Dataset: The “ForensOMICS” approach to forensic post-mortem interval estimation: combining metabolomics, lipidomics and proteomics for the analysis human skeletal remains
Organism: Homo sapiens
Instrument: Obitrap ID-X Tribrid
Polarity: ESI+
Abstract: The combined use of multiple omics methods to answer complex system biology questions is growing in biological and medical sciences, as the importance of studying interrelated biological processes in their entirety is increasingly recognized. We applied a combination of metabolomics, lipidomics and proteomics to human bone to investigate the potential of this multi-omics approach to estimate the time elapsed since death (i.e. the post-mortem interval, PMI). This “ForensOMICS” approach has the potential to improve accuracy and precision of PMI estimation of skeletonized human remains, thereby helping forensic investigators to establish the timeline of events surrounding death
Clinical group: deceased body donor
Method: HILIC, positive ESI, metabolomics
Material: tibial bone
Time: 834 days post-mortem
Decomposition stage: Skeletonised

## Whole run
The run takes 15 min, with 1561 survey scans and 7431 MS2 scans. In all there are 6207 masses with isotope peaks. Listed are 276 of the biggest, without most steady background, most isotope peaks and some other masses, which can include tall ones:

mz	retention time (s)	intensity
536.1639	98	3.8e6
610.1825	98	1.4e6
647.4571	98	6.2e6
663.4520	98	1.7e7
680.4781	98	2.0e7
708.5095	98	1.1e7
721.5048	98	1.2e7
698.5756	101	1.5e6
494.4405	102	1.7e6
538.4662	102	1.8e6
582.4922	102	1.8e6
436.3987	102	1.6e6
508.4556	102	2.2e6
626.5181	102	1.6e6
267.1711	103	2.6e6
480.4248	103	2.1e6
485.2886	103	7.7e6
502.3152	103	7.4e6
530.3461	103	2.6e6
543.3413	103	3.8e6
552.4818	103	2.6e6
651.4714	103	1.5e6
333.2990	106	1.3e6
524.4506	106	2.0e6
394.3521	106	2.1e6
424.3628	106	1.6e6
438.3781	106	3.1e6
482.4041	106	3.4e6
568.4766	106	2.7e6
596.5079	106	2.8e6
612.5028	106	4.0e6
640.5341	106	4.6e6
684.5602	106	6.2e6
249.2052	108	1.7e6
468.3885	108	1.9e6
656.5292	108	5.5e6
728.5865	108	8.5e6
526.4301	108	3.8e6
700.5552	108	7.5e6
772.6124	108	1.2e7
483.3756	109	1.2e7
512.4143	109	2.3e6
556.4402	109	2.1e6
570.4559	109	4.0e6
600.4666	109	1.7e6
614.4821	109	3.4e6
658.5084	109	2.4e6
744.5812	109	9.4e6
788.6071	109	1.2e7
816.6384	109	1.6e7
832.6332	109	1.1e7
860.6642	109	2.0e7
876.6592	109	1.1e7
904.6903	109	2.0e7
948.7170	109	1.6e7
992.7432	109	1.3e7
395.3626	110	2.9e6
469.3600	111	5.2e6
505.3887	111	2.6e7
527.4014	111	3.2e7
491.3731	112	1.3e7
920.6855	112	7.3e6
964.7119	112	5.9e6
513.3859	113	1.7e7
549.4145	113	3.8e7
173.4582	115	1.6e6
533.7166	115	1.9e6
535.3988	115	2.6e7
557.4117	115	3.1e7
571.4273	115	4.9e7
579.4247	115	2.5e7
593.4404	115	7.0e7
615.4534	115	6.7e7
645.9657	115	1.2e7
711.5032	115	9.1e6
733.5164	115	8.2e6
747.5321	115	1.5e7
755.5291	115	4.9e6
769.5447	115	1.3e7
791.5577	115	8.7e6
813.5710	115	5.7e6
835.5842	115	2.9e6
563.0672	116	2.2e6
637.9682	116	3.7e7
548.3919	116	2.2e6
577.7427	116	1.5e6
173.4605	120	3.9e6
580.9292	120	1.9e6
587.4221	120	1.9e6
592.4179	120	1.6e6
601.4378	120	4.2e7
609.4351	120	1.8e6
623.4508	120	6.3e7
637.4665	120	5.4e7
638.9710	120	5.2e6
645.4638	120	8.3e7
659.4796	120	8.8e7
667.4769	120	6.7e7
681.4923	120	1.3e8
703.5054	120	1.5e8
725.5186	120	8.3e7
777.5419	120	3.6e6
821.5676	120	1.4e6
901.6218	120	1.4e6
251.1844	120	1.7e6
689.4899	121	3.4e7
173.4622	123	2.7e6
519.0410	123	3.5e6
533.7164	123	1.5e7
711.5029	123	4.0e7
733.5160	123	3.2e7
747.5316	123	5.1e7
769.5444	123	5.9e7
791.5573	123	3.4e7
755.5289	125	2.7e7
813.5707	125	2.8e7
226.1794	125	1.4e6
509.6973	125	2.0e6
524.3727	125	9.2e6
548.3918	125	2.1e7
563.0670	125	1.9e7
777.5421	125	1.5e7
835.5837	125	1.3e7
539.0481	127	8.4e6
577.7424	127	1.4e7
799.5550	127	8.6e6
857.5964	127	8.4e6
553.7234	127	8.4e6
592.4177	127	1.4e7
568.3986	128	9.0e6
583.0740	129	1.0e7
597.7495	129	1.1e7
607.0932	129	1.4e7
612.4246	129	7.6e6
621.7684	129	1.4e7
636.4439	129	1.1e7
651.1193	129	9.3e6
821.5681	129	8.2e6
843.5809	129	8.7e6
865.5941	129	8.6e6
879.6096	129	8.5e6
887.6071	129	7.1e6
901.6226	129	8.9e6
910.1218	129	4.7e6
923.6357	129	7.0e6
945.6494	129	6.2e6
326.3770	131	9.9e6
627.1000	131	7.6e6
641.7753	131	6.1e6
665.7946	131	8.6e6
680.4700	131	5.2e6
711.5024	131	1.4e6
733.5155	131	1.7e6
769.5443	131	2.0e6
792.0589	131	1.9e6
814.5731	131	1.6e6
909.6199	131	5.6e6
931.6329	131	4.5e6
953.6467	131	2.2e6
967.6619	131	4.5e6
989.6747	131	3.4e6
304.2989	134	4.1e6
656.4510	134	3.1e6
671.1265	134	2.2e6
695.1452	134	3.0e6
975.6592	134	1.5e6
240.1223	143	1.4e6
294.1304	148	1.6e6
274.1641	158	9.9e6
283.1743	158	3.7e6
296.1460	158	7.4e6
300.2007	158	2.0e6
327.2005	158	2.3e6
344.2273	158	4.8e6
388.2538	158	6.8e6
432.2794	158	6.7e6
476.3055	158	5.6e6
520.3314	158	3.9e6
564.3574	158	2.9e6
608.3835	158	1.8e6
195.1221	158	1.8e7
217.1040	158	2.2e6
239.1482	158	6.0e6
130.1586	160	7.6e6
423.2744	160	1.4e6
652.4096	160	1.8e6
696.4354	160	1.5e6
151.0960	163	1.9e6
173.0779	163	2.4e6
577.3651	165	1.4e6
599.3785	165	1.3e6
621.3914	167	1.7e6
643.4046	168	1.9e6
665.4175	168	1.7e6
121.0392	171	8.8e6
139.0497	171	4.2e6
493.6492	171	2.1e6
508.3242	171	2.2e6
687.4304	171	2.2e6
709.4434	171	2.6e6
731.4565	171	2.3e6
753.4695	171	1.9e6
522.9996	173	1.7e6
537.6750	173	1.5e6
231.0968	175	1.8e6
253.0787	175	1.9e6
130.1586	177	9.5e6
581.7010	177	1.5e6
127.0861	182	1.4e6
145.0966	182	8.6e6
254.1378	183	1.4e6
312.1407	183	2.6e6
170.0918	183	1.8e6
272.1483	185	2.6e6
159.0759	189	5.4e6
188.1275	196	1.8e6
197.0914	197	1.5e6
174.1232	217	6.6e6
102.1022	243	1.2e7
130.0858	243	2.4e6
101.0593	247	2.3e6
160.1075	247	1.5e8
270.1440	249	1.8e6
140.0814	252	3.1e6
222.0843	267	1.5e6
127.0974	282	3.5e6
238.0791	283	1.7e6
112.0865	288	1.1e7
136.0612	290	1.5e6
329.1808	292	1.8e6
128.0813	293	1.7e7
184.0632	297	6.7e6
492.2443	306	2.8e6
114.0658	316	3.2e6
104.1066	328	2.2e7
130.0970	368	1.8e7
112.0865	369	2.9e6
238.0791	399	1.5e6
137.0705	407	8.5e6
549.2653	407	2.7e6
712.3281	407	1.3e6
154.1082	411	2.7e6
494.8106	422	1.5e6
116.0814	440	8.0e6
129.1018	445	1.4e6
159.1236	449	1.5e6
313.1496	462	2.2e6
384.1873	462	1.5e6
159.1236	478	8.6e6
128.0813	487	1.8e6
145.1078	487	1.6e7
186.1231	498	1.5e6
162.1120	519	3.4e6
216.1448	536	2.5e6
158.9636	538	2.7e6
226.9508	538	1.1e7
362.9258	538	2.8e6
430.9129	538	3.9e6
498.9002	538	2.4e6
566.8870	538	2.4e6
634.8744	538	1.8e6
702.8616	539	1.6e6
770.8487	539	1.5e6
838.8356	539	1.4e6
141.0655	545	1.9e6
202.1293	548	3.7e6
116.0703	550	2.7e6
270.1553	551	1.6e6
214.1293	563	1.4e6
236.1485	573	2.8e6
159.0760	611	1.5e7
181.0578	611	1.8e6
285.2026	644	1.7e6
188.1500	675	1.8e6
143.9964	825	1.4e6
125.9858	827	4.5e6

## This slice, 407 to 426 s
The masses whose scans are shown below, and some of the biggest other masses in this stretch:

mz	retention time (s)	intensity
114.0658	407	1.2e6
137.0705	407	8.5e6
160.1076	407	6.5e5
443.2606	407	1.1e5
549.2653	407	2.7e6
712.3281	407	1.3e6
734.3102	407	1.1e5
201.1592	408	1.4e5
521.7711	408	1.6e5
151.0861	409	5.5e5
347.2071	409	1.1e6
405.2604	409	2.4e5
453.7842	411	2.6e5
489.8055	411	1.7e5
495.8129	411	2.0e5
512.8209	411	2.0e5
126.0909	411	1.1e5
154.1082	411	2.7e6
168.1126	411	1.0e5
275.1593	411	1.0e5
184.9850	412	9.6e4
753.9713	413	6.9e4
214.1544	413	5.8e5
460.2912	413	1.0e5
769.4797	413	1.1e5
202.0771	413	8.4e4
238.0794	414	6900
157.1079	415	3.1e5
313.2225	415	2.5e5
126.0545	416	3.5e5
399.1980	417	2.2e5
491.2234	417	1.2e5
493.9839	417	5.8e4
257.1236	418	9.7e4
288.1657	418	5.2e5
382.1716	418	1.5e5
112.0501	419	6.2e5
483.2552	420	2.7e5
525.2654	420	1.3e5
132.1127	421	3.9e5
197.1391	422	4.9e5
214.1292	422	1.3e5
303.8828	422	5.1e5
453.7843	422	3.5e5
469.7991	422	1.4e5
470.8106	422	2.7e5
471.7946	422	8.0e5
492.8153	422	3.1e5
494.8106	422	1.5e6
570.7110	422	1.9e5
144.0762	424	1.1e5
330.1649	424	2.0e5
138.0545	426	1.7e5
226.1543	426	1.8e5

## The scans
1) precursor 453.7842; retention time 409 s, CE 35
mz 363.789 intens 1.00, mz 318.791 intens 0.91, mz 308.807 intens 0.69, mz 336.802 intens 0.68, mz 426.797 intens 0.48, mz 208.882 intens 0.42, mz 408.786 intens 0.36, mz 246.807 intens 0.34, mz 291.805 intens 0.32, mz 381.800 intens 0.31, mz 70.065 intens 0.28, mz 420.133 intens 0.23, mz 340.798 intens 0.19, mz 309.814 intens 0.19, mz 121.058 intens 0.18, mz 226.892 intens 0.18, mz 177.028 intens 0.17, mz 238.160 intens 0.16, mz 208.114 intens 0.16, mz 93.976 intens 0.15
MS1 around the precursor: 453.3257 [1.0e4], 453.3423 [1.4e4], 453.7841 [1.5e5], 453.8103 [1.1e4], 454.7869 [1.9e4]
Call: Likely inorganic or metal-containing ion. Confidence 0.80.

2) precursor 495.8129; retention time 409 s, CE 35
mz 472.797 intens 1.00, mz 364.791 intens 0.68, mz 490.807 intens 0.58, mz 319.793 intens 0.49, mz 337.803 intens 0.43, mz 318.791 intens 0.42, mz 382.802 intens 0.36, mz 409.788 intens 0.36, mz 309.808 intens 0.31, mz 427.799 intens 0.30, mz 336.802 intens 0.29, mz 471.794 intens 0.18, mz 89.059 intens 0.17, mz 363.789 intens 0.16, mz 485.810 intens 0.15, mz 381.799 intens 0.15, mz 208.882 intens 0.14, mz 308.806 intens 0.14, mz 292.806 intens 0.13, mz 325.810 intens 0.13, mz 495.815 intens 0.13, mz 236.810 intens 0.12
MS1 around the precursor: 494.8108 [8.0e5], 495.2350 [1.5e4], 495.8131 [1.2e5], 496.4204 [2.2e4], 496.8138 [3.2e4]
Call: Likely inorganic or metal-containing ion. Confidence 0.80.

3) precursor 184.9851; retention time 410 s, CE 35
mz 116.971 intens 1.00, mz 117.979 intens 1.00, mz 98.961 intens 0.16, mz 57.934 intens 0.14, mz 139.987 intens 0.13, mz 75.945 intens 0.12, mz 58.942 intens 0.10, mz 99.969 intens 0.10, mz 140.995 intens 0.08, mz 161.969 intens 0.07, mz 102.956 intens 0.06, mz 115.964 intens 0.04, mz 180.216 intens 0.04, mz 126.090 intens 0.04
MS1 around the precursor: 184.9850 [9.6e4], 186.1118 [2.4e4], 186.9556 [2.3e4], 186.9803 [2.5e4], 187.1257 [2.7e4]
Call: Likely inorganic or metal-containing ion. Confidence 0.80.

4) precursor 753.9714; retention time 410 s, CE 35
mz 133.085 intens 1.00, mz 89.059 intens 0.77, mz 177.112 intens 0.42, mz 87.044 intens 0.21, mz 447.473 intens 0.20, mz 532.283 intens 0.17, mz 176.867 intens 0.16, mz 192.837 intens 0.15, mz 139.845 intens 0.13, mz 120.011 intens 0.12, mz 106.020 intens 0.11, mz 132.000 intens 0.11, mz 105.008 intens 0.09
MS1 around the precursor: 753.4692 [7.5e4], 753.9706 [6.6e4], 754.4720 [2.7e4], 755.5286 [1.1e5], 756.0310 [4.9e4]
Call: No annotation. The spectrum may be mixed.

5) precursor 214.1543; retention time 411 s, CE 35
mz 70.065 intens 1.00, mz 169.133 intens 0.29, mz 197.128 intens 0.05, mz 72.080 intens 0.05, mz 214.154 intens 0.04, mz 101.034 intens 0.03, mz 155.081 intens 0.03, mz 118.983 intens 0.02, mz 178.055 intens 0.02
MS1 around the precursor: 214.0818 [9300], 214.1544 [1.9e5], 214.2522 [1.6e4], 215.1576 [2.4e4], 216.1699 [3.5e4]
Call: Likely formula C10H19N3O2 ([M+H]+, ion C10H20N3O2+). Confidence 0.98. Class: Carboxylic acids and derivatives.
Peak formulas, by exact mass: 214.154 precursor | 197.128 C10H17N2O2+ (NH3 lost) | 169.133 C9H17N2O+ (CH3NO lost) | 72.080 C4H10N+ | 70.065 C4H8N+

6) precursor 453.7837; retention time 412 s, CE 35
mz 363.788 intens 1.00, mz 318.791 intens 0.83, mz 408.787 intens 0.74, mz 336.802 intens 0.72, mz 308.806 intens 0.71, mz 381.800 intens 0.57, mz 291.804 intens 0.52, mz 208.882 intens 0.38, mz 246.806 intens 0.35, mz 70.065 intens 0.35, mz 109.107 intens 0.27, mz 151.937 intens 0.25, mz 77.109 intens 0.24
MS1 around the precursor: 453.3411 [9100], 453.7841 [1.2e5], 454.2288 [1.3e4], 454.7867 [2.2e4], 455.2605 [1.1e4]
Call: Likely inorganic or metal-containing ion. Confidence 0.80.

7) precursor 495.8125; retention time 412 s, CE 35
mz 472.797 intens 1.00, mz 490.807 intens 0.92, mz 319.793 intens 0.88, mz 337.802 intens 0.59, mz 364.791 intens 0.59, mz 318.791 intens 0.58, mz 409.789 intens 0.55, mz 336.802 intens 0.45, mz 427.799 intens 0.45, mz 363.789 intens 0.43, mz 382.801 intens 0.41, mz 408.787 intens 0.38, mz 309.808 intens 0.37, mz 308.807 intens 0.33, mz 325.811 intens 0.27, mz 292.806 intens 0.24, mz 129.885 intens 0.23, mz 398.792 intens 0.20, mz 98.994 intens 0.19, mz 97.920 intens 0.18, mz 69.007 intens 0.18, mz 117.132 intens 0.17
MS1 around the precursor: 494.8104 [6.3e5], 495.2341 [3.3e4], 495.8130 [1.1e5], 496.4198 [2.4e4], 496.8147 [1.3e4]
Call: Likely inorganic or metal-containing ion. Confidence 0.80.

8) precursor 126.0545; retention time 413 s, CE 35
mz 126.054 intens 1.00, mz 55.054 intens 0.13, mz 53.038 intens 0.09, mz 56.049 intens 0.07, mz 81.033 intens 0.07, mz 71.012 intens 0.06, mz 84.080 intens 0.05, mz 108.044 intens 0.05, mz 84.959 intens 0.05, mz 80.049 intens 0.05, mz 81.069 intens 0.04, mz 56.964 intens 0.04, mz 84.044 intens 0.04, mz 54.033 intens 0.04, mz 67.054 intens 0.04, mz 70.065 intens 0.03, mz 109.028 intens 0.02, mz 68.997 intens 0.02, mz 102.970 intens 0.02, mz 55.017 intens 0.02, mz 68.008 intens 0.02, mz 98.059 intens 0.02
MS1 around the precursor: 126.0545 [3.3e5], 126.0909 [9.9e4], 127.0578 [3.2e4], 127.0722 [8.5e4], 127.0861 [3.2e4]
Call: Likely formula C6H7NO2 ([M+H]+, ion C6H8NO2+). Confidence 0.94.
Peak formulas, by exact mass: 126.054 precursor | 109.028 C6H5O2+ (NH3 lost) | 108.044 C6H6NO+ (H2O lost) | 98.059 C5H8NO+ (CO lost) | 84.044 C4H6NO+ (C2H2O lost) | 81.033 C5H5O+ (CH3NO lost) | 80.049 C5H6N+ (CH2O2 lost) | 71.012 C3H3O2+ (C3H5N lost) | 70.065 C4H8N+ (C2O2 lost) | 68.997 C3HO2+ (C3H7N lost) | 67.054 C5H7+ (CHNO2 lost) | 56.049 C3H6N+ (C3H2O2 lost) | 55.054 C4H7+ (C2HNO2 lost) | 55.017 C3H3O+ (C3H5NO lost) | 54.033 C3H4N+ (C3H4O2 lost) | 53.038 C4H5+ (C2H3NO2 lost)
Candidates for C6H7NO2 [M+H]+, with the chance of each: 2-methyl-4H-1,4-oxazepin-5-one, CC1=CNC(=O)C=CO1 0.06 | Cc1occc(=O)c1N (in silico) 0.04 | Cc1c(N)occc1=O (in silico) 0.03 | not listed 0.87

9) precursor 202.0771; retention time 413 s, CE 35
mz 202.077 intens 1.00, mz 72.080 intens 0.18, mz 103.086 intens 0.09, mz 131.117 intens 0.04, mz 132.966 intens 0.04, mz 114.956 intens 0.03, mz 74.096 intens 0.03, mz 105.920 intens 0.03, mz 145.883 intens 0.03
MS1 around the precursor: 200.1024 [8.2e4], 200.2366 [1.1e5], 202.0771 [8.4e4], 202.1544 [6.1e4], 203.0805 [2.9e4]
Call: No annotation.

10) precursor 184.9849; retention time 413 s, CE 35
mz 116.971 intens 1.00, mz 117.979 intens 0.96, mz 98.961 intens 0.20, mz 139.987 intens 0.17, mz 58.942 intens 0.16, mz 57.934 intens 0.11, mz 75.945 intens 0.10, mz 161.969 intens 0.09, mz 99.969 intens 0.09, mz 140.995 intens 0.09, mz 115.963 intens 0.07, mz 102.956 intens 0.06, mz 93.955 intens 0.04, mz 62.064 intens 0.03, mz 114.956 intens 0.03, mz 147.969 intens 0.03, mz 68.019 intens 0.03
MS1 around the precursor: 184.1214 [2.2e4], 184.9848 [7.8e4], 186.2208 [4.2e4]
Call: Likely inorganic or metal-containing ion. Confidence 0.80.

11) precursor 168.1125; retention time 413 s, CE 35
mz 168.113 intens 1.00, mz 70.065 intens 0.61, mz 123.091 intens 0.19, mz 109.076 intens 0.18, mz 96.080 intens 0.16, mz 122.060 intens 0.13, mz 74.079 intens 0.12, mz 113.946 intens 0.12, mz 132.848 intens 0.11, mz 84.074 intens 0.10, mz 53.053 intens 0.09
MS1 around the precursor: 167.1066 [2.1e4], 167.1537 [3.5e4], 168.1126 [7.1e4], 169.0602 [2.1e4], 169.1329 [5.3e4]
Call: Ion formula probably C8H14N3O+. Confidence 0.90.
Peak formulas, by exact mass: 168.113 precursor | 123.091 C7H11N2+ (CH3NO lost) | 122.060 C7H8NO+ (CH6N2 lost) | 109.076 C6H9N2+ (C2H5NO lost) | 96.080 C6H10N+ (C2H4N2O lost) | 70.065 C4H8N+ (C4H6N2O lost)

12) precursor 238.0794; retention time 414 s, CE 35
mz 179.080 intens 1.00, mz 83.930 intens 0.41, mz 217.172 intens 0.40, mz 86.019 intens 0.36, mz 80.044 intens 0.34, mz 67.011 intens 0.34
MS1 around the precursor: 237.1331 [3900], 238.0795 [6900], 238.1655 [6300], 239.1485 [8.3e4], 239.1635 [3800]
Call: Ion formula probably C8H13N3NaO4+. Another ion of the same compound would help confirm this. The spectrum may be mixed.

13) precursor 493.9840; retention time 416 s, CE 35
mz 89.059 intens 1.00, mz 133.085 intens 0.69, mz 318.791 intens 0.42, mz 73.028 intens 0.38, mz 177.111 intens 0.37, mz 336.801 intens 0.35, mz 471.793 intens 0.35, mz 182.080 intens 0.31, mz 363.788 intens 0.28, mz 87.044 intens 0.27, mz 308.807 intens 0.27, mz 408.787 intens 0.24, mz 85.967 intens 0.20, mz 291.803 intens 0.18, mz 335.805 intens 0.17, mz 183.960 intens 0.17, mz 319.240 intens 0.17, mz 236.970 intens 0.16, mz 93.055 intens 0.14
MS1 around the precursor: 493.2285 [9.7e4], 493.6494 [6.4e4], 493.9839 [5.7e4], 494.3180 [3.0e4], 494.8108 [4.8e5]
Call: Not annotated. The spectrum may be mixed.

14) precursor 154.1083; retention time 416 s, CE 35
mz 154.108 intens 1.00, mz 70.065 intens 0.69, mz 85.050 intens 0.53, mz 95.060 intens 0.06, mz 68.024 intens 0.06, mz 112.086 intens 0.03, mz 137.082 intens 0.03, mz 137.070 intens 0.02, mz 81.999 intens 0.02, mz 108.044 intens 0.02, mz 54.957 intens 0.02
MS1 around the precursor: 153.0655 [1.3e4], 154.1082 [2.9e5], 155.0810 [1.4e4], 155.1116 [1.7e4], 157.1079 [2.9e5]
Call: Likely formula C6H11N5 ([M+H]+, ion C6H12N5+). Confidence 0.99.
Peak formulas, by exact mass: 154.108 precursor | 137.082 C6H9N4+ (NH3 lost) | 112.086 C5H10N3+ (CH2N2 lost) | 95.060 C5H7N2+ (CH5N3 lost) | 70.065 C4H8N+ (C2H4N4 lost)
Candidates for C6H11N5 [M+H]+, with the chance of each: 6-propyl-1,3,5-triazine-2,4-diamine, CCCc1nc(N)nc(N)n1 0.06 | 6-propan-2-yl-1,3,5-triazine-2,4-diamine, CC(C)c1nc(N)nc(N)n1 0.05 | not listed 0.89

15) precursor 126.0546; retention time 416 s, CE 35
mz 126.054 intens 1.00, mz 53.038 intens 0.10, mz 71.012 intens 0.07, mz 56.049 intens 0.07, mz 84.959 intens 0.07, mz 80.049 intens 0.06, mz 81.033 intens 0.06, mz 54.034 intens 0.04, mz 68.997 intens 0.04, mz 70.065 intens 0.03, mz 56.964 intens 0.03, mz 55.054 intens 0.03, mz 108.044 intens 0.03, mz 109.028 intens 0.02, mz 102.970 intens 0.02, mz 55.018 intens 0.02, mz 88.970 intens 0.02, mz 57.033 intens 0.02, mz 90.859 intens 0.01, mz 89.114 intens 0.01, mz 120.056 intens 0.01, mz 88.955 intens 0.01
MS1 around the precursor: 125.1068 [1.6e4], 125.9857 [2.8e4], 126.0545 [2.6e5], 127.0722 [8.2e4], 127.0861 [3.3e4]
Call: Likely formula C6H7NO2 ([M+H]+, ion C6H8NO2+). Confidence 0.78.
Peak formulas, by exact mass: 126.054 precursor | 109.028 C6H5O2+ (NH3 lost) | 108.044 C6H6NO+ (H2O lost) | 81.033 C5H5O+ (CH3NO lost) | 80.049 C5H6N+ (CH2O2 lost) | 71.012 C3H3O2+ (C3H5N lost) | 70.065 C4H8N+ (C2O2 lost) | 68.997 C3HO2+ (C3H7N lost) | 57.033 C3H5O+ (C3H3NO lost) | 56.049 C3H6N+ (C3H2O2 lost) | 55.054 C4H7+ (C2HNO2 lost) | 55.018 C3H3O+ (C3H5NO lost) | 54.034 C3H4N+ (C3H4O2 lost) | 53.038 C4H5+ (C2H3NO2 lost)
Candidates for C6H7NO2 [M+H]+, with the chance of each: 7-methyl-4H-1,4-oxazepin-5-one, CC1=CC(=O)NC=CO1 0.09 | 2-methyl-4H-1,4-oxazepin-5-one, CC1=CNC(=O)C=CO1 0.06 | Cc1occc(=O)c1N (in silico) 0.04 | 2-methyl-1,4-oxazepin-6-ol, CC1=CN=CC(O)=CO1 0.03 | Cc1c(N)occc1=O (in silico) 0.03 | not listed 0.75

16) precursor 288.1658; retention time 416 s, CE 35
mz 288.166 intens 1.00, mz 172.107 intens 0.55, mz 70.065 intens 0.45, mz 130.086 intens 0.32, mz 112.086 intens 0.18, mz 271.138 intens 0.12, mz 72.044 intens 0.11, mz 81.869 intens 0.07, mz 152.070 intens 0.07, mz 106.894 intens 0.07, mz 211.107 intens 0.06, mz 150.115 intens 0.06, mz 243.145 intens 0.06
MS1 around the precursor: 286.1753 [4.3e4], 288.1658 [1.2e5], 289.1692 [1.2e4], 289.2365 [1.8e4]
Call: Likely formula C11H21N5O4 ([M+H]+, ion C11H22N5O4+). Confidence 0.93. Class: Carboxylic acids and derivatives.
Peak formulas, by exact mass: 288.166 precursor | 271.138 C11H19N4O4+ (NH3 lost) | 243.145 C10H19N4O3+ (CH3NO lost) | 211.107 C10H15N2O3+ (CH7N3O lost) | 172.107 C7H14N3O2+ | 152.070 C8H10NO2+ | 130.086 C6H12NO2+ | 112.086 C5H10N3+ | 72.044 C3H6NO+ | 70.065 C4H8N+

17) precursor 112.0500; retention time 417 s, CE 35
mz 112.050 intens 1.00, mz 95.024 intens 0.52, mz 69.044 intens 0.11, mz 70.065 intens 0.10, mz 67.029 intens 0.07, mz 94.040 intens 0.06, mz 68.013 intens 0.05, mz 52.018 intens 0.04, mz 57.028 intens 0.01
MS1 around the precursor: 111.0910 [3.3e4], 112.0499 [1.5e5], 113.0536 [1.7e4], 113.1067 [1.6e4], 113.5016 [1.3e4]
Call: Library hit: Cytosine; C4H5N3O; [M+H]+; Nc1ccnc(=O)[nH]1. Isomers are not excluded. Class: Organoheterocyclic compounds > Diazines.
Peak formulas, by exact mass: 112.050 precursor | 95.024 C4H3N2O+ (NH3 lost) | 94.040 C4H4N3+ (H2O lost) | 69.044 C3H5N2+ (HNCO lost) | 68.013 C3H2NO+ (CH4N2 lost) | 67.029 C3H3N2+ (CH3NO lost) | 52.018 C3H2N+ (CH4N2O lost)

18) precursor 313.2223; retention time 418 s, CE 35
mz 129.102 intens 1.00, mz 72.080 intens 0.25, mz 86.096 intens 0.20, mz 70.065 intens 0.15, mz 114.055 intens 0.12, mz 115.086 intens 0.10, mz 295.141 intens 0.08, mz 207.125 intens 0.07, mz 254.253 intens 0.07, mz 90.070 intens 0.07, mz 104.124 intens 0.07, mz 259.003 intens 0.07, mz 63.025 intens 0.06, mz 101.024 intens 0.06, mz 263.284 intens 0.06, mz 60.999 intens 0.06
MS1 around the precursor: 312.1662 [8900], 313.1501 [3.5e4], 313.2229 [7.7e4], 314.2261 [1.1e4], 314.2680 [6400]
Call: Tentative formulas, best first: C15H29N4O3+, score 0.67. The first would be C15H28N4O3 as [M+H]+. Under C15H29N4O3+: assigned product ions: 129.102 C6H13N2O+, 115.086 C5H11N2O+, 114.055 C5H8NO2+, 86.096 C5H12N+, 72.080 C4H10N+, 70.065 C4H8N+.

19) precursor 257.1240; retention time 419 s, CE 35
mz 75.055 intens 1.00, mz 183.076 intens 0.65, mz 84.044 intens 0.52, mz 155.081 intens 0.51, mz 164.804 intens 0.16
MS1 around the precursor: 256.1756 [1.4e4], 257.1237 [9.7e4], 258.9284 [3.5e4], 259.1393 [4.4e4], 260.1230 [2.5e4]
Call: Ion formula probably C10H17N4O4+. Confidence 0.88.
Peak formulas, by exact mass: 183.076 C8H11N2O3+ (C2H6N2O lost) | 155.081 C7H11N2O2+ | 84.044 C4H6NO+ | 75.055 C2H7N2O+
Candidates for C10H16N4O4 [M+H]+, with the chance of each: CC(NC(=O)C1CCC(=O)N1)C(=O)NCC(N)=O (in silico) 0.09 | CNC(=O)NC(=O)C(C)NC1CC(=O)N(C)C1=O 0.05 | not listed 0.86

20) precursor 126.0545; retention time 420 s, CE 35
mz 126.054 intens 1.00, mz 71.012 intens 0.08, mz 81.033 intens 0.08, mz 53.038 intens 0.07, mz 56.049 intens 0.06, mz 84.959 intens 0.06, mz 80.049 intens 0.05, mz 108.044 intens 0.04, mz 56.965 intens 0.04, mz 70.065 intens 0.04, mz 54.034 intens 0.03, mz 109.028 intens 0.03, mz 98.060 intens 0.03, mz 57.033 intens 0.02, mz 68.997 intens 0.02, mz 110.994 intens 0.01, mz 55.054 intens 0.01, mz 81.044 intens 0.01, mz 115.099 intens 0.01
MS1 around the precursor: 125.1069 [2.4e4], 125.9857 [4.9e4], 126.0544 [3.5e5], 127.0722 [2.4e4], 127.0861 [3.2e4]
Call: Likely formula C6H7NO2 ([M+H]+, ion C6H8NO2+). Confidence 0.97.
Peak formulas, by exact mass: 126.054 precursor | 109.028 C6H5O2+ (NH3 lost) | 108.044 C6H6NO+ (H2O lost) | 98.060 C5H8NO+ (CO lost) | 81.033 C5H5O+ (CH3NO lost) | 80.049 C5H6N+ (CH2O2 lost) | 71.012 C3H3O2+ (C3H5N lost) | 70.065 C4H8N+ (C2O2 lost) | 68.997 C3HO2+ (C3H7N lost) | 57.033 C3H5O+ (C3H3NO lost) | 56.049 C3H6N+ (C3H2O2 lost) | 55.054 C4H7+ (C2HNO2 lost) | 54.034 C3H4N+ (C3H4O2 lost) | 53.038 C4H5+ (C2H3NO2 lost)
Candidates for C6H7NO2 [M+H]+, with the chance of each: 2-methyl-4H-1,4-oxazepin-5-one, CC1=CNC(=O)C=CO1 0.06 | Cc1occc(=O)c1N (in silico) 0.04 | Cc1c(N)occc1=O (in silico) 0.03 | not listed 0.87

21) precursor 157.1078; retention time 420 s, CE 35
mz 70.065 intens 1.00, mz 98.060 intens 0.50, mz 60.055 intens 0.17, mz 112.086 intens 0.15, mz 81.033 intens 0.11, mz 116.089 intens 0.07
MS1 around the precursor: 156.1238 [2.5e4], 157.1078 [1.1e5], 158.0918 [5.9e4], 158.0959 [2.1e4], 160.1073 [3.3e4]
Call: The ion is C6H13N4O+. Confidence 1.00. Class: Carboxylic acids and derivatives.
Peak formulas, by exact mass: 112.086 C5H10N3+ (CH3NO lost) | 98.060 C5H8NO+ (CH5N3 lost) | 70.065 C4H8N+ (C2H5N3O lost)

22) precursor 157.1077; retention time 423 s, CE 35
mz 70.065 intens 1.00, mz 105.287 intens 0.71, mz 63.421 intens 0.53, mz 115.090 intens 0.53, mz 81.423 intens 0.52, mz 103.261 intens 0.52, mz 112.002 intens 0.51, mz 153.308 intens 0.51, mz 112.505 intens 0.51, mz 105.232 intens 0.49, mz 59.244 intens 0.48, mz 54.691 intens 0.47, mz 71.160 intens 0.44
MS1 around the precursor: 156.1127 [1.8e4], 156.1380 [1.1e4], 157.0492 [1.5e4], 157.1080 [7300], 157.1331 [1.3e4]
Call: The ion is C6H13N4O+. A better scan would help confirm this. Some main peaks are unassigned, so the spectrum may be mixed. The spectrum may be mixed.

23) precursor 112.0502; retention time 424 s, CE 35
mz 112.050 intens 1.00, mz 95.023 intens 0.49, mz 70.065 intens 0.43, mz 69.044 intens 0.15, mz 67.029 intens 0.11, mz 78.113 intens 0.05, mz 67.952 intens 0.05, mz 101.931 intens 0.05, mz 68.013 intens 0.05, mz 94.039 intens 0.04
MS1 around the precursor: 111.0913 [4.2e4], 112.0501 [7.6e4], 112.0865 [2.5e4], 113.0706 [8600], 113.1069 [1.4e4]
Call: Likely Cytosine, N=c1ccnc(O)[nH]1 (C4H5N3O, [M+H]+). Confidence 0.80. Class: Diazines.
Peak formulas, by exact mass: 112.050 precursor | 95.023 C4H3N2O+ (NH3 lost) | 94.039 C4H4N3+ (H2O lost) | 69.044 C3H5N2+ (HNCO lost) | 68.013 C3H2NO+ (CH4N2 lost) | 67.029 C3H3N2+ (CH3NO lost)
Candidates for C4H5N3O [M+H]+, with the chance of each: Cytosine, N=c1ccnc(O)[nH]1 0.80 | not listed 0.20

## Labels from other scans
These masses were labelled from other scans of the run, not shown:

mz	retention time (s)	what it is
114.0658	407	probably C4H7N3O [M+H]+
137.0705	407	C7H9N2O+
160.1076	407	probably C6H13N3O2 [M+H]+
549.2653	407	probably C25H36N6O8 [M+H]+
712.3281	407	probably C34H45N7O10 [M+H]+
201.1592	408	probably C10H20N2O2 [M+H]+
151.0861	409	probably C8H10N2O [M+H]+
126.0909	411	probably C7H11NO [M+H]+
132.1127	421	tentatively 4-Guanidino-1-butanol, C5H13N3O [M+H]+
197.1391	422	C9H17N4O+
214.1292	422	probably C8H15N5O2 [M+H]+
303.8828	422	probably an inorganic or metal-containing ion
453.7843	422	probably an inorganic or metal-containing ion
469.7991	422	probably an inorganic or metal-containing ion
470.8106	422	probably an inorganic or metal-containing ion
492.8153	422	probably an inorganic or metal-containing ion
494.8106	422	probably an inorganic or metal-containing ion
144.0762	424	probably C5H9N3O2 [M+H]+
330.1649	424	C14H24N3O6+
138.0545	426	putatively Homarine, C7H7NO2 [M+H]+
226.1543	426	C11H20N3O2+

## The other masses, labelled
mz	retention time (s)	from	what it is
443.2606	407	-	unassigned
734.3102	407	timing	probably [M+Na]+ of the molecule that gives 712.3281 (C34H45N7O10)
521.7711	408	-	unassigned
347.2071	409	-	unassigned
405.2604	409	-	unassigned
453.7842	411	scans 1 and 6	probably an inorganic or metal-containing ion
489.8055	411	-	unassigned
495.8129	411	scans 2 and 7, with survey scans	probably an isotope peak of 494.8107
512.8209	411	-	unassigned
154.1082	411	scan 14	probably C6H11N5 [M+H]+
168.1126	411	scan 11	tentatively C8H14N3O+
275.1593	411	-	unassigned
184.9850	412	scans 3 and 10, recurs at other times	probably an inorganic or metal-containing ion (perhaps background, or a peak's tail)
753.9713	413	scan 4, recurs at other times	unassigned (perhaps background, or a peak's tail)
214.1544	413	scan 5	probably C10H19N3O2 [M+H]+
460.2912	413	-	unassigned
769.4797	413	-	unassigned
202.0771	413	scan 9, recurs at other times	unassigned (perhaps background, or a peak's tail)
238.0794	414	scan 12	tentatively C8H13N3NaO4+ (the spectrum may be mixed)
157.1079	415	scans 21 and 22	C6H13N4O+
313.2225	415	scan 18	unassigned
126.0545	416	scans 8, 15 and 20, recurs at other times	probably C6H7NO2 [M+H]+ (perhaps background, or a peak's tail)
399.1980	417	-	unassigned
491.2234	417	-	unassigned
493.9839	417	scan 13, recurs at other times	unassigned (perhaps background, or a peak's tail)
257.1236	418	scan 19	tentatively C10H17N4O4+
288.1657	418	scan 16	probably C11H21N5O4 [M+H]+
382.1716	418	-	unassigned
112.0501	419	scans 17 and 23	putatively Cytosine, C4H5N3O [M+H]+
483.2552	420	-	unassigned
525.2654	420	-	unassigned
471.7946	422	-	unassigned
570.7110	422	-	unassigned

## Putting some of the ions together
- At 407 s, 2 masses probably come from one molecule, C34H45N7O10: 712.3281 [M+H]+ and 734.3102 [M+Na]+.